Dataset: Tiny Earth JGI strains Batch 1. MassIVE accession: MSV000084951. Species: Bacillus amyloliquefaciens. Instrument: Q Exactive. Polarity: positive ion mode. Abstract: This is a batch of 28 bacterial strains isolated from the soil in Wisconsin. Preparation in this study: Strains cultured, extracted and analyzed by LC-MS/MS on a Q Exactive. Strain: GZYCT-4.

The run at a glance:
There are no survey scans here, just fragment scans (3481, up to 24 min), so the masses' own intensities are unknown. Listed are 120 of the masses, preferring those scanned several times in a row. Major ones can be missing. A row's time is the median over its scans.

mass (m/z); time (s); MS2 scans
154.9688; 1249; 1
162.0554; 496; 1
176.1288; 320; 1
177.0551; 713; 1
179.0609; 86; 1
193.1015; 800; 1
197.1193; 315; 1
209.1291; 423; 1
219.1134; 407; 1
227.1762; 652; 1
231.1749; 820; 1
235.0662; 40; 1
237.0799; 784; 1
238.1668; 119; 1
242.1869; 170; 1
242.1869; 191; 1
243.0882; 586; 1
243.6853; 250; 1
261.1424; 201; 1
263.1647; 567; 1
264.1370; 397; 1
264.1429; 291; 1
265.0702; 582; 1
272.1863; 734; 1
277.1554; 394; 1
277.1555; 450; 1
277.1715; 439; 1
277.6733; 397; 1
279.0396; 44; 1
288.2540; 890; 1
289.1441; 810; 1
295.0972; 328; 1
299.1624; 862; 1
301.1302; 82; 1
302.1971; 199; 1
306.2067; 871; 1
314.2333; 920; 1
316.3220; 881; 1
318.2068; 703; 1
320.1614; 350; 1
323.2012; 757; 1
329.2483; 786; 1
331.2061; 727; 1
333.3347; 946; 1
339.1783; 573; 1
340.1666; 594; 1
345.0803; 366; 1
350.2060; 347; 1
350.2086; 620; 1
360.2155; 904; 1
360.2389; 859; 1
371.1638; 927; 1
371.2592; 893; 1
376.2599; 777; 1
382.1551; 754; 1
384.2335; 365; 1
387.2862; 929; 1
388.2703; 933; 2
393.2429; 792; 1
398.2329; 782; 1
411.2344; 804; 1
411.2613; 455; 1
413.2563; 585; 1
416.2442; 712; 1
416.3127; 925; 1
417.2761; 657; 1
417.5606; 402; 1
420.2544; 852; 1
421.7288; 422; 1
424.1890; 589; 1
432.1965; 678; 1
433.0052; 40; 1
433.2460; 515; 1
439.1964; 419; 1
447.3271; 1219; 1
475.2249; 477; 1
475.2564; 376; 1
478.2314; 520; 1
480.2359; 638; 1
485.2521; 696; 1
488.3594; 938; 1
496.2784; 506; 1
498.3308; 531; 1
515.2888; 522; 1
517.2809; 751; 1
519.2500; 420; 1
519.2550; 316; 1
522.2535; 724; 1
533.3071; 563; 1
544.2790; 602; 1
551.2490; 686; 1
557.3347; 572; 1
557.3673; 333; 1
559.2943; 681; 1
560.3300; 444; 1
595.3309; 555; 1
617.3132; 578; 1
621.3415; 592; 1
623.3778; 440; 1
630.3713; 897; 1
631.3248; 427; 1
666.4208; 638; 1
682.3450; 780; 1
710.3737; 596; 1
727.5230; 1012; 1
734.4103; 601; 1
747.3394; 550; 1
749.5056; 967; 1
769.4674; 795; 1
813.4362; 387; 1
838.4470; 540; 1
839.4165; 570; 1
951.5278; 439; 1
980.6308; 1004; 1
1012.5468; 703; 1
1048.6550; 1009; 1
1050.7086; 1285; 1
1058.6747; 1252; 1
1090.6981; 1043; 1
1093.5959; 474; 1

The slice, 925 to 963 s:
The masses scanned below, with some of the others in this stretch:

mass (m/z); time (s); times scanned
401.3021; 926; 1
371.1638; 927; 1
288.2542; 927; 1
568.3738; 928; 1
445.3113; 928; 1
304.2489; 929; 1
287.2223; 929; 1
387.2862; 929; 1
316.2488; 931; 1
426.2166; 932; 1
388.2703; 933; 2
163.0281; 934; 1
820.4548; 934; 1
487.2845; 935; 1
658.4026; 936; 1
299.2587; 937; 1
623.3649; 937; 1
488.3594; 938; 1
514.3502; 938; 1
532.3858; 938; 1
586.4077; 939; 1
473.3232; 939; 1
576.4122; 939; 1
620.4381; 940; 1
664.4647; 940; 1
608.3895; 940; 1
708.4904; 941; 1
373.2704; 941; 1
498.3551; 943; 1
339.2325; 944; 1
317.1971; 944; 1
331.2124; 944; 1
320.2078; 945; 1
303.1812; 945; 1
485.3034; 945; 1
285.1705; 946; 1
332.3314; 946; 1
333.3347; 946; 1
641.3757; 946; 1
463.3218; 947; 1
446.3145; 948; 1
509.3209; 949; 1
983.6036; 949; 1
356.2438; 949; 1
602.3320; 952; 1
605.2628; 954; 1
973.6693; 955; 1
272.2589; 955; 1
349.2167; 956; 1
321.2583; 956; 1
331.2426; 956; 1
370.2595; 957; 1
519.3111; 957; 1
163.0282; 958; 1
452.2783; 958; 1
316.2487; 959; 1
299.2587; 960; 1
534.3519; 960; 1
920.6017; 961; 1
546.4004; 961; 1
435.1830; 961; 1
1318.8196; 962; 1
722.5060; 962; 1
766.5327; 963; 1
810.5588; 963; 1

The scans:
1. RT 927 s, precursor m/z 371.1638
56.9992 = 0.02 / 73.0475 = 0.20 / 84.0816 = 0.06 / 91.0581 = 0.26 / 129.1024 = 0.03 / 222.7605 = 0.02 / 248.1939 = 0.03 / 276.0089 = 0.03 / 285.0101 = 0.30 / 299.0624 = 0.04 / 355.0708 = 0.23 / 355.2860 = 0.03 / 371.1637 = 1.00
Reads as siloxane background ion. Confidence 0.95.

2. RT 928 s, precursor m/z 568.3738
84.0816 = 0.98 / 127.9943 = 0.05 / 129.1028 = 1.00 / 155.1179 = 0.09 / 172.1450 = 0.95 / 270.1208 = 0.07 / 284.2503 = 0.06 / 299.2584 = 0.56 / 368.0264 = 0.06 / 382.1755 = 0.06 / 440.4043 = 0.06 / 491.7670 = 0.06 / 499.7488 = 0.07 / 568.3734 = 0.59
Fragments with one fitting formula: 172.1450 C8H18N3O+, 129.1028 C6H13N2O+, 84.0816 C5H10N+. Often a marker: 84.0816 (lysine or pipecolate immonium); isomers are possible. No formula scored well. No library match.

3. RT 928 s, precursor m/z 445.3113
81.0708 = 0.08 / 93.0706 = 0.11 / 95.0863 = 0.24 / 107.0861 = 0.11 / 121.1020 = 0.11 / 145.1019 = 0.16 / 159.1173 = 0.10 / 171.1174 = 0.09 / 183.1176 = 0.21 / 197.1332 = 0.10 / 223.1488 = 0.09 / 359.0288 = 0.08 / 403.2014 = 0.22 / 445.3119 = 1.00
Ion formula probably C31H41O2+. Confidence 0.79.
Annotated peaks: 81.0708 C6H9+; 93.0706 C7H9+; 95.0863 C7H11+; 107.0861 C8H11+; 121.1020 C9H13+; 145.1019 C11H13+; 159.1173 C12H15+; 171.1174 C13H15+; 183.1176 C14H15+; 197.1332 C15H17+; 223.1488 C17H19+; 445.3119 precursor

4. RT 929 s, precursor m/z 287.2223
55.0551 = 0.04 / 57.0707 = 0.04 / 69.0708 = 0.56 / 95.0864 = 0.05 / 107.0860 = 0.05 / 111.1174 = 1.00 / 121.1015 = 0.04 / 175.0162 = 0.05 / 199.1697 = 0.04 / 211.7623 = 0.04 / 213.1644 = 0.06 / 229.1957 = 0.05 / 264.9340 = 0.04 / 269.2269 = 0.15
Likely 2,2,4-Trimethyl-1,3-pentadienol diisobutyrate, CC(C)C(=O)OCC(C)(C)C(OC(=O)C(C)C)C(C)C (C16H30O4, [M+H]+). Confidence 0.87.
Annotated peaks: 55.0551 C4H7+; 69.0708 C5H9+; 95.0864 C7H11+; 107.0860 C8H11+; 111.1174 C8H15+; 121.1015 C9H13+; 199.1697 C12H23O2+
Candidates for C16H30O4 [M+H]+, with the chance of each: 2,2,4-Trimethyl-1,3-pentadienol diisobutyrate, CC(C)C(=O)OCC(C)(C)C(OC(=O)C(C)C)C(C)C 87%; something else 13%

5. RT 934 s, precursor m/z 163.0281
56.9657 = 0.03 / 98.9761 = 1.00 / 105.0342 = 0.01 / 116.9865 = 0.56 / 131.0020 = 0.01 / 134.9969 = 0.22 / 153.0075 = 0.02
Reads as inorganic or metal-containing ion. Confidence 0.80.

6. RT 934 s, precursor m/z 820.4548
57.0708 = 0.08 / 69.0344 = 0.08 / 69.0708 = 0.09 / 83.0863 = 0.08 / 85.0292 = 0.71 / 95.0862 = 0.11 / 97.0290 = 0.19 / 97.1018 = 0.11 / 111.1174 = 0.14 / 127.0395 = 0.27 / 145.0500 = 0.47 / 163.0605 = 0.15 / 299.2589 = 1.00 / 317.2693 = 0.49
Ion formula probably C36H70NO19+. Confidence 0.69.
Annotated peaks: 57.0708 C4H9+; 69.0344 C4H5O+; 69.0708 C5H9+; 83.0863 C6H11+; 85.0292 C4H5O2+; 95.0862 C7H11+; 97.0290 C5H5O2+; 97.1018 C7H13+; 111.1174 C8H15+; 127.0395 C6H7O3+; 145.0500 C6H9O4+; 163.0605 C6H11O5+; 299.2589 C18H35O3+; 317.2693 C18H37O4+

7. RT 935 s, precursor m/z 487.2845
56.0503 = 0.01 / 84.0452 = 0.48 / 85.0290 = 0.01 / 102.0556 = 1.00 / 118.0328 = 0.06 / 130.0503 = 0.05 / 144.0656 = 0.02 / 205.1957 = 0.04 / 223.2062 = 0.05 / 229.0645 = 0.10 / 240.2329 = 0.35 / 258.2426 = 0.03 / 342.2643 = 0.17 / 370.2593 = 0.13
Formula candidates: C24H43N2O6S+, score 0.54. Assuming C24H43N2O6S+: assigned product ions: 370.2593 C20H36NO5+, 342.2643 C19H36NO4+, 240.2329 C15H30NO+, 229.0645 C9H13N2O3S+, 223.2062 C15H27O+, 205.1957 C15H25+, 130.0503 C5H8NO3+, 118.0328 C4H8NOS+, 102.0556 C4H8NO2+, 84.0452 C4H6NO+. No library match.

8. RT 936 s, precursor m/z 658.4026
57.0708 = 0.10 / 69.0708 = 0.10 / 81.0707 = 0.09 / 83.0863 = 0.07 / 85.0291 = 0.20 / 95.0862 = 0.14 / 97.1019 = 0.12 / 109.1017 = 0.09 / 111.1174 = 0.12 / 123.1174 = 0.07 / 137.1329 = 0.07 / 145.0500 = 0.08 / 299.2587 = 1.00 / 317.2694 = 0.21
Ion formula probably C30H60NO14+.
Annotated peaks: 57.0708 C4H9+; 69.0708 C5H9+; 81.0707 C6H9+; 83.0863 C6H11+; 85.0291 C4H5O2+; 95.0862 C7H11+; 97.1019 C7H13+; 109.1017 C8H13+; 111.1174 C8H15+; 123.1174 C9H15+; 137.1329 C10H17+; 145.0500 C6H9O4+; 299.2587 C18H35O3+; 317.2694 C18H37O4+

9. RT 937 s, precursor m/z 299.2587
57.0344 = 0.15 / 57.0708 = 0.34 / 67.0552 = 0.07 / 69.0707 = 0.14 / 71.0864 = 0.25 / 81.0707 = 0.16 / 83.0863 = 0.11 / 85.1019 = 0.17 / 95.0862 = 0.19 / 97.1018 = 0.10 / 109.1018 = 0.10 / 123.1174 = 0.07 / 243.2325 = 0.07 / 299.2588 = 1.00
Probably MG 15:0, C18H36O4, as [M+H-H2O]+. Confidence 0.81.
Annotated peaks: 57.0344 C3H5O+; 57.0708 C4H9+; 67.0552 C5H7+; 69.0707 C5H9+; 71.0864 C5H11+; 81.0707 C6H9+; 83.0863 C6H11+; 85.1019 C6H13+; 95.0862 C7H11+; 97.1018 C7H13+; 109.1018 C8H13+; 123.1174 C9H15+; 243.2325 C15H31O2+; 299.2588 precursor

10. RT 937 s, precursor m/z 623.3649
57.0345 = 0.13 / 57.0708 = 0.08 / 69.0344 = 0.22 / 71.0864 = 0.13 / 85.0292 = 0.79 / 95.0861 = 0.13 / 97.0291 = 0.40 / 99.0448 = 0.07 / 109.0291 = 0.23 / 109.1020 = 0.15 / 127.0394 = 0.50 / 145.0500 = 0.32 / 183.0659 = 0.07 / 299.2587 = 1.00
Ion formula probably C30H55O13+.
Annotated peaks: 57.0345 C3H5O+; 57.0708 C4H9+; 69.0344 C4H5O+; 71.0864 C5H11+; 85.0292 C4H5O2+; 95.0861 C7H11+; 97.0291 C5H5O2+; 99.0448 C5H7O2+; 109.0291 C6H5O2+; 109.1020 C8H13+; 127.0394 C6H7O3+; 145.0500 C6H9O4+; 183.0659 C9H11O4+; 299.2587 C18H35O3+

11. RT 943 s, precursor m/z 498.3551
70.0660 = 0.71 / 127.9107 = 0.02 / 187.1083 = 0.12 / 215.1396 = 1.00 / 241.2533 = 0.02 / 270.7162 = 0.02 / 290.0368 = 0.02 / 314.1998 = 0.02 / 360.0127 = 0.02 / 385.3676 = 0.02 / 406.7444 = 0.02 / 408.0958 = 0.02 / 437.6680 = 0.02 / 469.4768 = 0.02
Ion formula probably C26H48N3O6+. Confidence 0.80.
Annotated peaks: 70.0660 C4H8N+; 187.1083 C8H15N2O3+; 215.1396 C10H19N2O3+

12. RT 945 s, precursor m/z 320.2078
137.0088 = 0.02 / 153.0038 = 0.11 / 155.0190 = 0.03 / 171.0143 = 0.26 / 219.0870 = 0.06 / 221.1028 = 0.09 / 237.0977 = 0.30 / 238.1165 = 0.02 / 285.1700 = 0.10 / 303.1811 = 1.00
Mass differences fit NH3 to 303.1811. Formula candidates: C15H30NO6+, score 0.85. Assuming C15H30NO6+: fragment formulas: 303.1811 C15H27O6+, 285.1700 C15H25O5+, 221.1028 C9H17O6+, 219.0870 C9H15O6+. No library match.

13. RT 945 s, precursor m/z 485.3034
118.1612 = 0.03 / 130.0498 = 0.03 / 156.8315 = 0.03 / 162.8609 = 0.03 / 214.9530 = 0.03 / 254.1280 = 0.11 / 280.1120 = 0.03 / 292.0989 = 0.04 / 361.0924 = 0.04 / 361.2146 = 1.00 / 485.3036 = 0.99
Ion formula probably C31H42NaO3+. Another ion of the same compound would help confirm this. Confidence 0.79.
Annotated peaks: 254.1280 C15H19NaO2+•; 361.2146 C23H30NaO2+; 485.3036 precursor

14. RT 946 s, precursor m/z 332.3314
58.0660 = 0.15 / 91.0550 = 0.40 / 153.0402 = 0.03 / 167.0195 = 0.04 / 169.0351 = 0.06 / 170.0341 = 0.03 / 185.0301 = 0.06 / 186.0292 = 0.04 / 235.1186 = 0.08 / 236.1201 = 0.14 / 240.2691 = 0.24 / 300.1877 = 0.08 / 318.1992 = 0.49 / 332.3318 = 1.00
Composition C23H42N+; not identified further.

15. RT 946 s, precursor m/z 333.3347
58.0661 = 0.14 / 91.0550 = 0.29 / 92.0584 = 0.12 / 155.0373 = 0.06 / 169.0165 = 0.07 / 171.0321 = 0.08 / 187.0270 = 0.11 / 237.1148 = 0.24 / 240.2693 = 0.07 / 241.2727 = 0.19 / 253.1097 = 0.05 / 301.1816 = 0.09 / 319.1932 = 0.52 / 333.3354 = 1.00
Ion formula probably C23H42N+. What was isolated is the M+1 isotope of that ion.

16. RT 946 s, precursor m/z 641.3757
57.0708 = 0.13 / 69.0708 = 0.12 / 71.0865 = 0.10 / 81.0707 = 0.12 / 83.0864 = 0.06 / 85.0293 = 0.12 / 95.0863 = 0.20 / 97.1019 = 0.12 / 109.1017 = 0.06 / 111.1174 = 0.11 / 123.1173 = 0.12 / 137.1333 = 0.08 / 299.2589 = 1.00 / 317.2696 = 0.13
Ion formula probably C30H57O14+.
Annotated peaks: 57.0708 C4H9+; 69.0708 C5H9+; 71.0865 C5H11+; 81.0707 C6H9+; 83.0864 C6H11+; 85.0293 C4H5O2+; 95.0863 C7H11+; 97.1019 C7H13+; 109.1017 C8H13+; 111.1174 C8H15+; 123.1173 C9H15+; 137.1333 C10H17+; 299.2589 C18H35O3+; 317.2696 C18H37O4+

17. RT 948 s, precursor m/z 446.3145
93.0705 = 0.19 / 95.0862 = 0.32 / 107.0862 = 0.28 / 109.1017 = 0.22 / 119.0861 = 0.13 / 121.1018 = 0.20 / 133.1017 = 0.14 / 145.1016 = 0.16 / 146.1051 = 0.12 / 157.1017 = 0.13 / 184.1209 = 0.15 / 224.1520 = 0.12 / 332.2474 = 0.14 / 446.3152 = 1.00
Fragments with one fitting formula: 157.1017 C12H13+, 145.1016 C11H13+, 133.1017 C10H13+, 121.1018 C9H13+, 119.0861 C9H11+, 109.1017 C8H13+, 107.0862 C8H11+, 95.0862 C7H11+, 93.0705 C7H9+. No formula scored well. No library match.

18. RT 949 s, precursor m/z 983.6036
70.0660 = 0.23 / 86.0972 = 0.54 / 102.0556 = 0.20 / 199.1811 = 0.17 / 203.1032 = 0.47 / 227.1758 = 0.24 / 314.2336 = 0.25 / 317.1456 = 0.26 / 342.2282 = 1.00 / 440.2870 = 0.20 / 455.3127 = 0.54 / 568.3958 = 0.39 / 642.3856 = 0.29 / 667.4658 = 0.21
Fragments with one fitting formula: 102.0556 C4H8NO2+, 86.0972 C5H12N+. Often a marker: 86.0972 (leucine or isoleucine immonium); isomers are possible. No formula scored well. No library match.

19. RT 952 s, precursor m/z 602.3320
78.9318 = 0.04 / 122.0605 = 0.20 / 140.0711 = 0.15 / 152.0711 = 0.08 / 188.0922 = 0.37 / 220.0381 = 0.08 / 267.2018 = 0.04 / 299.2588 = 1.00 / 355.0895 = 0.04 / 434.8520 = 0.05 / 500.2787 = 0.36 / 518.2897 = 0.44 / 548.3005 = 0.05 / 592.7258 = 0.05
Fragments with one fitting formula: 152.0711 C8H10NO2+, 140.0711 C7H10NO2+, 122.0605 C7H8NO+. Formula candidates: C31H49NNaO9+, score 0.15. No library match.

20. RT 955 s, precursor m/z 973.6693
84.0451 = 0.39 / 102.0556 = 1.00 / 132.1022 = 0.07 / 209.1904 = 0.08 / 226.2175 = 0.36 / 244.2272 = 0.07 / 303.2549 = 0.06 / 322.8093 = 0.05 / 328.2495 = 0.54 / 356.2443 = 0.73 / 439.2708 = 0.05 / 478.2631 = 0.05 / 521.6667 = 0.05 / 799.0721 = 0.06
Likely formula C25H46N2O7 ([2M+H]+, ion C50H93N4O14+). Another ion of the same compound would help confirm this. Confidence 0.75.
Annotated peaks: 84.0451 C4H6NO+; 102.0556 C4H8NO2+; 132.1022 C6H14NO2+; 209.1904 C14H25O+; 226.2175 C14H28NO+; 244.2272 C14H30NO2+; 328.2495 C18H34NO4+; 356.2443 C19H34NO5+; 478.2631 C17H40N3O12+

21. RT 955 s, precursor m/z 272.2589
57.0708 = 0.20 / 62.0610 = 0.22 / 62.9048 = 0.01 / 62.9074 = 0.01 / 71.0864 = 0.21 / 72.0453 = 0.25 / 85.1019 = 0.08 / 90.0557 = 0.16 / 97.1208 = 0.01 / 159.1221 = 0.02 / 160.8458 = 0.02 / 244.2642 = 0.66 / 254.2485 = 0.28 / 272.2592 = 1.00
Likely formula C16H33NO2 ([M+H]+, ion C16H34NO2+). Confidence 0.88.
Annotated peaks: 57.0708 C4H9+; 62.0610 C2H8NO+; 71.0864 C5H11+; 72.0453 C3H6NO+; 85.1019 C6H13+; 90.0557 C3H8NO2+; 244.2642 C15H34NO+; 254.2485 C16H32NO+; 272.2592 precursor

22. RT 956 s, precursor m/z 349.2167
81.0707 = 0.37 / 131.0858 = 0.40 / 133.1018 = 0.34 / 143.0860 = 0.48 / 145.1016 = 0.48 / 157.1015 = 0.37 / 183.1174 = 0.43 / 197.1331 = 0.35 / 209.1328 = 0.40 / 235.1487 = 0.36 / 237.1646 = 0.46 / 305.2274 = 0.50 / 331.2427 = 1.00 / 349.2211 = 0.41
Ion formula probably C24H29O2+. Another ion of the same compound would help confirm this. Confidence 0.85.
Annotated peaks: 81.0707 C6H9+; 131.0858 C10H11+; 133.1018 C10H13+; 143.0860 C11H11+; 145.1016 C11H13+; 157.1015 C12H13+; 183.1174 C14H15+; 197.1331 C15H17+; 209.1328 C16H17+; 235.1487 C18H19+; 237.1646 C18H21+; 305.2274 C23H29+; 349.2211 precursor

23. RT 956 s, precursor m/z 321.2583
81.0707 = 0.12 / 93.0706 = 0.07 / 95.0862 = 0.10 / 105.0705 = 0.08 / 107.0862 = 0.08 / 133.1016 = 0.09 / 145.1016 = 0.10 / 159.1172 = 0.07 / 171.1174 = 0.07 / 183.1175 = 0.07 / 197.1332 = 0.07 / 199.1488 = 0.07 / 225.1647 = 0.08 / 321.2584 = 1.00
Ion formula probably C24H33+. Confidence 0.56.
Annotated peaks: 81.0707 C6H9+; 93.0706 C7H9+; 95.0862 C7H11+; 105.0705 C8H9+; 107.0862 C8H11+; 133.1016 C10H13+; 145.1016 C11H13+; 159.1172 C12H15+; 171.1174 C13H15+; 183.1175 C14H15+; 197.1332 C15H17+; 199.1488 C15H19+; 225.1647 C17H21+; 321.2584 precursor

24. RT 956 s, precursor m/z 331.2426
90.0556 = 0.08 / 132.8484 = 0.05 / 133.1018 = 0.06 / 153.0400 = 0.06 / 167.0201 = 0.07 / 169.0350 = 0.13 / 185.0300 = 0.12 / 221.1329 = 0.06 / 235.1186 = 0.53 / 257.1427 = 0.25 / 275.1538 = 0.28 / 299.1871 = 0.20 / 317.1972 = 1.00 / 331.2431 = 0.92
Fragments with one fitting formula: 133.1018 C10H13+, 90.0556 C3H8NO2+. No formula scored well. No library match.

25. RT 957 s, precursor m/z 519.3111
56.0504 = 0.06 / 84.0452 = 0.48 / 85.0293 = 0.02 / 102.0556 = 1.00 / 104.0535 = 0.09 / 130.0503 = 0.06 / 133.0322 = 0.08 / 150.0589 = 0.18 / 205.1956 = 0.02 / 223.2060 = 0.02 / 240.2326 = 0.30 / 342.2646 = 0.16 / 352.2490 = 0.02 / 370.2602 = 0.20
Fragments with one fitting formula: 130.0503 C5H8NO3+, 102.0556 C4H8NO2+, 84.0452 C4H6NO+. Often a marker: 84.0452 (glutamate or glutamine fragment); isomers are possible. Formula candidates: C25H47N2O7S+, score 0.34. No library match.

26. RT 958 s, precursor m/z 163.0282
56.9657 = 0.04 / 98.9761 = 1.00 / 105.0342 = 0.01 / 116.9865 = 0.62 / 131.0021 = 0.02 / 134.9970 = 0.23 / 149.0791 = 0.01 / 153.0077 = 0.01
Reads as inorganic or metal-containing ion. Confidence 0.80.

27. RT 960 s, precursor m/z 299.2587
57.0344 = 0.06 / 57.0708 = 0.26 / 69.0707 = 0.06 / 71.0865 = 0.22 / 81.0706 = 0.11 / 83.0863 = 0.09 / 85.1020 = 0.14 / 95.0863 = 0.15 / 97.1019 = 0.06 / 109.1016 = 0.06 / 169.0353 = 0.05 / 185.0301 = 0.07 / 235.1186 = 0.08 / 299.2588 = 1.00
Probably MG 15:0, C18H36O4, as [M+H-H2O]+. Confidence 0.80.
Annotated peaks: 57.0344 C3H5O+; 57.0708 C4H9+; 69.0707 C5H9+; 71.0865 C5H11+; 81.0706 C6H9+; 83.0863 C6H11+; 85.1020 C6H13+; 95.0863 C7H11+; 97.1019 C7H13+; 109.1016 C8H13+; 299.2588 precursor

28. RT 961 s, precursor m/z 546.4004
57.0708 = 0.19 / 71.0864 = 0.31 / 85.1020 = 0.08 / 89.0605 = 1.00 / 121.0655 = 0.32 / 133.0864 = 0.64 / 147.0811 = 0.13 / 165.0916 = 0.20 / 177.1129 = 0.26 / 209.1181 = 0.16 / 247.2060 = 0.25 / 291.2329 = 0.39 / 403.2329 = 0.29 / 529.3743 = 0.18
Tentatively CCCCCCCCCc1ccc(OCCOCCOCCOCCOCCOCCOCCO)cc1 or a related isomer (C29H52O8, [M+NH4]+). Confidence 0.52.
Annotated peaks: 57.0708 C4H9+; 71.0864 C5H11+; 85.1020 C6H13+; 121.0655 C8H9O+; 147.0811 C10H11O+; 165.0916 C10H13O2+; 209.1181 C12H17O3+; 247.2060 C17H27O+; 291.2329 C19H31O2+; 529.3743 C29H53O8+
Candidates for C29H52O8 [M+NH4]+, with the chance of each: CCCCCCCCCc1ccc(OCCOCCOCCOCCOCCOCCOCCO)cc1 21%; CCCCCCC(C)(C)c1ccc(OCCOCCOCCOCCOCCOCCOCCO)cc1 18%; something else 61%

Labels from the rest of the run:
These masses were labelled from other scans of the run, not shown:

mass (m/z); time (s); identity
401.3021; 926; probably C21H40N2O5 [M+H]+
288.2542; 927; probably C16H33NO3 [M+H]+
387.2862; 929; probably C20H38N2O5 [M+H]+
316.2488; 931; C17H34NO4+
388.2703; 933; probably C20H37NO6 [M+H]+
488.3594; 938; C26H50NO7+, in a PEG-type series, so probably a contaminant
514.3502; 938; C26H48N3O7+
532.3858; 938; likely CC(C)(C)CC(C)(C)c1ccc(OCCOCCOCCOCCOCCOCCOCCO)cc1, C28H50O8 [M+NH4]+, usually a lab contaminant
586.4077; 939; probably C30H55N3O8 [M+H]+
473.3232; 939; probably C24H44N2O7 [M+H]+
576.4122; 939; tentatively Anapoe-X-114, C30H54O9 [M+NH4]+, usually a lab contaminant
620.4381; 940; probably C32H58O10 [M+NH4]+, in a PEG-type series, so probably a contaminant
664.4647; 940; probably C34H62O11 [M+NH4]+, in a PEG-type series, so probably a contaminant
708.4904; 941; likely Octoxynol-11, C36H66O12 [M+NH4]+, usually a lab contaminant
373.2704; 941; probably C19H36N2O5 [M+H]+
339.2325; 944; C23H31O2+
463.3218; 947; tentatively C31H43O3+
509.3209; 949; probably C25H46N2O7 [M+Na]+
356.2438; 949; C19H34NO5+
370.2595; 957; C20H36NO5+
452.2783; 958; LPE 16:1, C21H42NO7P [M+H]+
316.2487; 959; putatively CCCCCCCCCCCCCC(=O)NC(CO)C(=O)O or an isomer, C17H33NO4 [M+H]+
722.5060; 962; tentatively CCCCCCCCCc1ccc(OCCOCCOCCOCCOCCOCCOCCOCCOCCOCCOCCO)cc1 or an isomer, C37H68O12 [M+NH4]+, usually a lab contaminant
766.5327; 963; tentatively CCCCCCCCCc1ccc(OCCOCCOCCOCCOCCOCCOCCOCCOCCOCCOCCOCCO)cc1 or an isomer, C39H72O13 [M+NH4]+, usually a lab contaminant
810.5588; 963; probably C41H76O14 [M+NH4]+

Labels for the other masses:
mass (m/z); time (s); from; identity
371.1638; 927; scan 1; probably a siloxane background ion
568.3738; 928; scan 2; unassigned
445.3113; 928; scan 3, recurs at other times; tentatively C31H41O2+ (perhaps background, or a peak's tail)
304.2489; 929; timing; probably [M+NH4]+ of the molecule that gives 287.2223 (C16H30O4), usually a lab contaminant
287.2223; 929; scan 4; likely 2,2,4-Trimethyl-1,3-pentadienol diisobutyrate, C16H30O4 [M+H]+, usually a lab contaminant
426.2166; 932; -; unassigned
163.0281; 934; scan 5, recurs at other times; probably an inorganic or metal-containing ion (perhaps background, or a peak's tail)
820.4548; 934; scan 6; tentatively C36H70NO19+
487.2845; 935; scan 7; unassigned
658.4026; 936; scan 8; tentatively C30H60NO14+
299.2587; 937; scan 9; likely MG 15:0, C18H36O4 [M+H-H2O]+
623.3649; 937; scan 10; tentatively C30H55O13+
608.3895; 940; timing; probably [M+Na]+ of the molecule that gives 586.4077 (C30H55N3O8)
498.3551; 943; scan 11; tentatively C26H48N3O6+
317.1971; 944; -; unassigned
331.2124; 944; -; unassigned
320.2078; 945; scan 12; unassigned
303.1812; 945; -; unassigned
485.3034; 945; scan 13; tentatively C31H42NaO3+
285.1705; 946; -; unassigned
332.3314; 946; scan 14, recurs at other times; probably C23H42N+ (perhaps background, or a peak's tail)
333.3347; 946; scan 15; perhaps an isotope peak of C23H42N+
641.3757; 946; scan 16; tentatively C30H57O14+
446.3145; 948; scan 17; unassigned
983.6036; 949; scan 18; unassigned
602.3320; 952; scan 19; unassigned
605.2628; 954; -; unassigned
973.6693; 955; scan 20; probably C25H46N2O7 [2M+H]+
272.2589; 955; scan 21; probably C16H33NO2 [M+H]+
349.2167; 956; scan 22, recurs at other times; tentatively C24H29O2+ (perhaps background, or a peak's tail)
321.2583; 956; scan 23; tentatively C24H33+
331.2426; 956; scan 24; unassigned
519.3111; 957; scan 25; unassigned
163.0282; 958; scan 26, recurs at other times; probably an inorganic or metal-containing ion (perhaps background, or a peak's tail)
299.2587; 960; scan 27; likely MG 15:0, C18H36O4 [M+H-H2O]+
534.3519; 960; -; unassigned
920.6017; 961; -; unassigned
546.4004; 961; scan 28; tentatively CCCCCCCCCc1ccc(OCCOCCOCCOCCOCCOCCOCCO)cc1 or an isomer, C29H52O8 [M+NH4]+, usually a lab contaminant
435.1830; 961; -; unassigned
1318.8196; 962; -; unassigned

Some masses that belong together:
- At 929 s, 2 masses probably come from one molecule, likely 2,2,4-Trimethyl-1,3-pentadienol diisobutyrate (C16H30O4), usually a lab contaminant: 287.2223 [M+H]+ and 304.2489 [M+NH4]+.
- At 939 s, 2 masses probably come from one molecule, C30H55N3O8: 586.4077 [M+H]+ and 608.3895 [M+Na]+.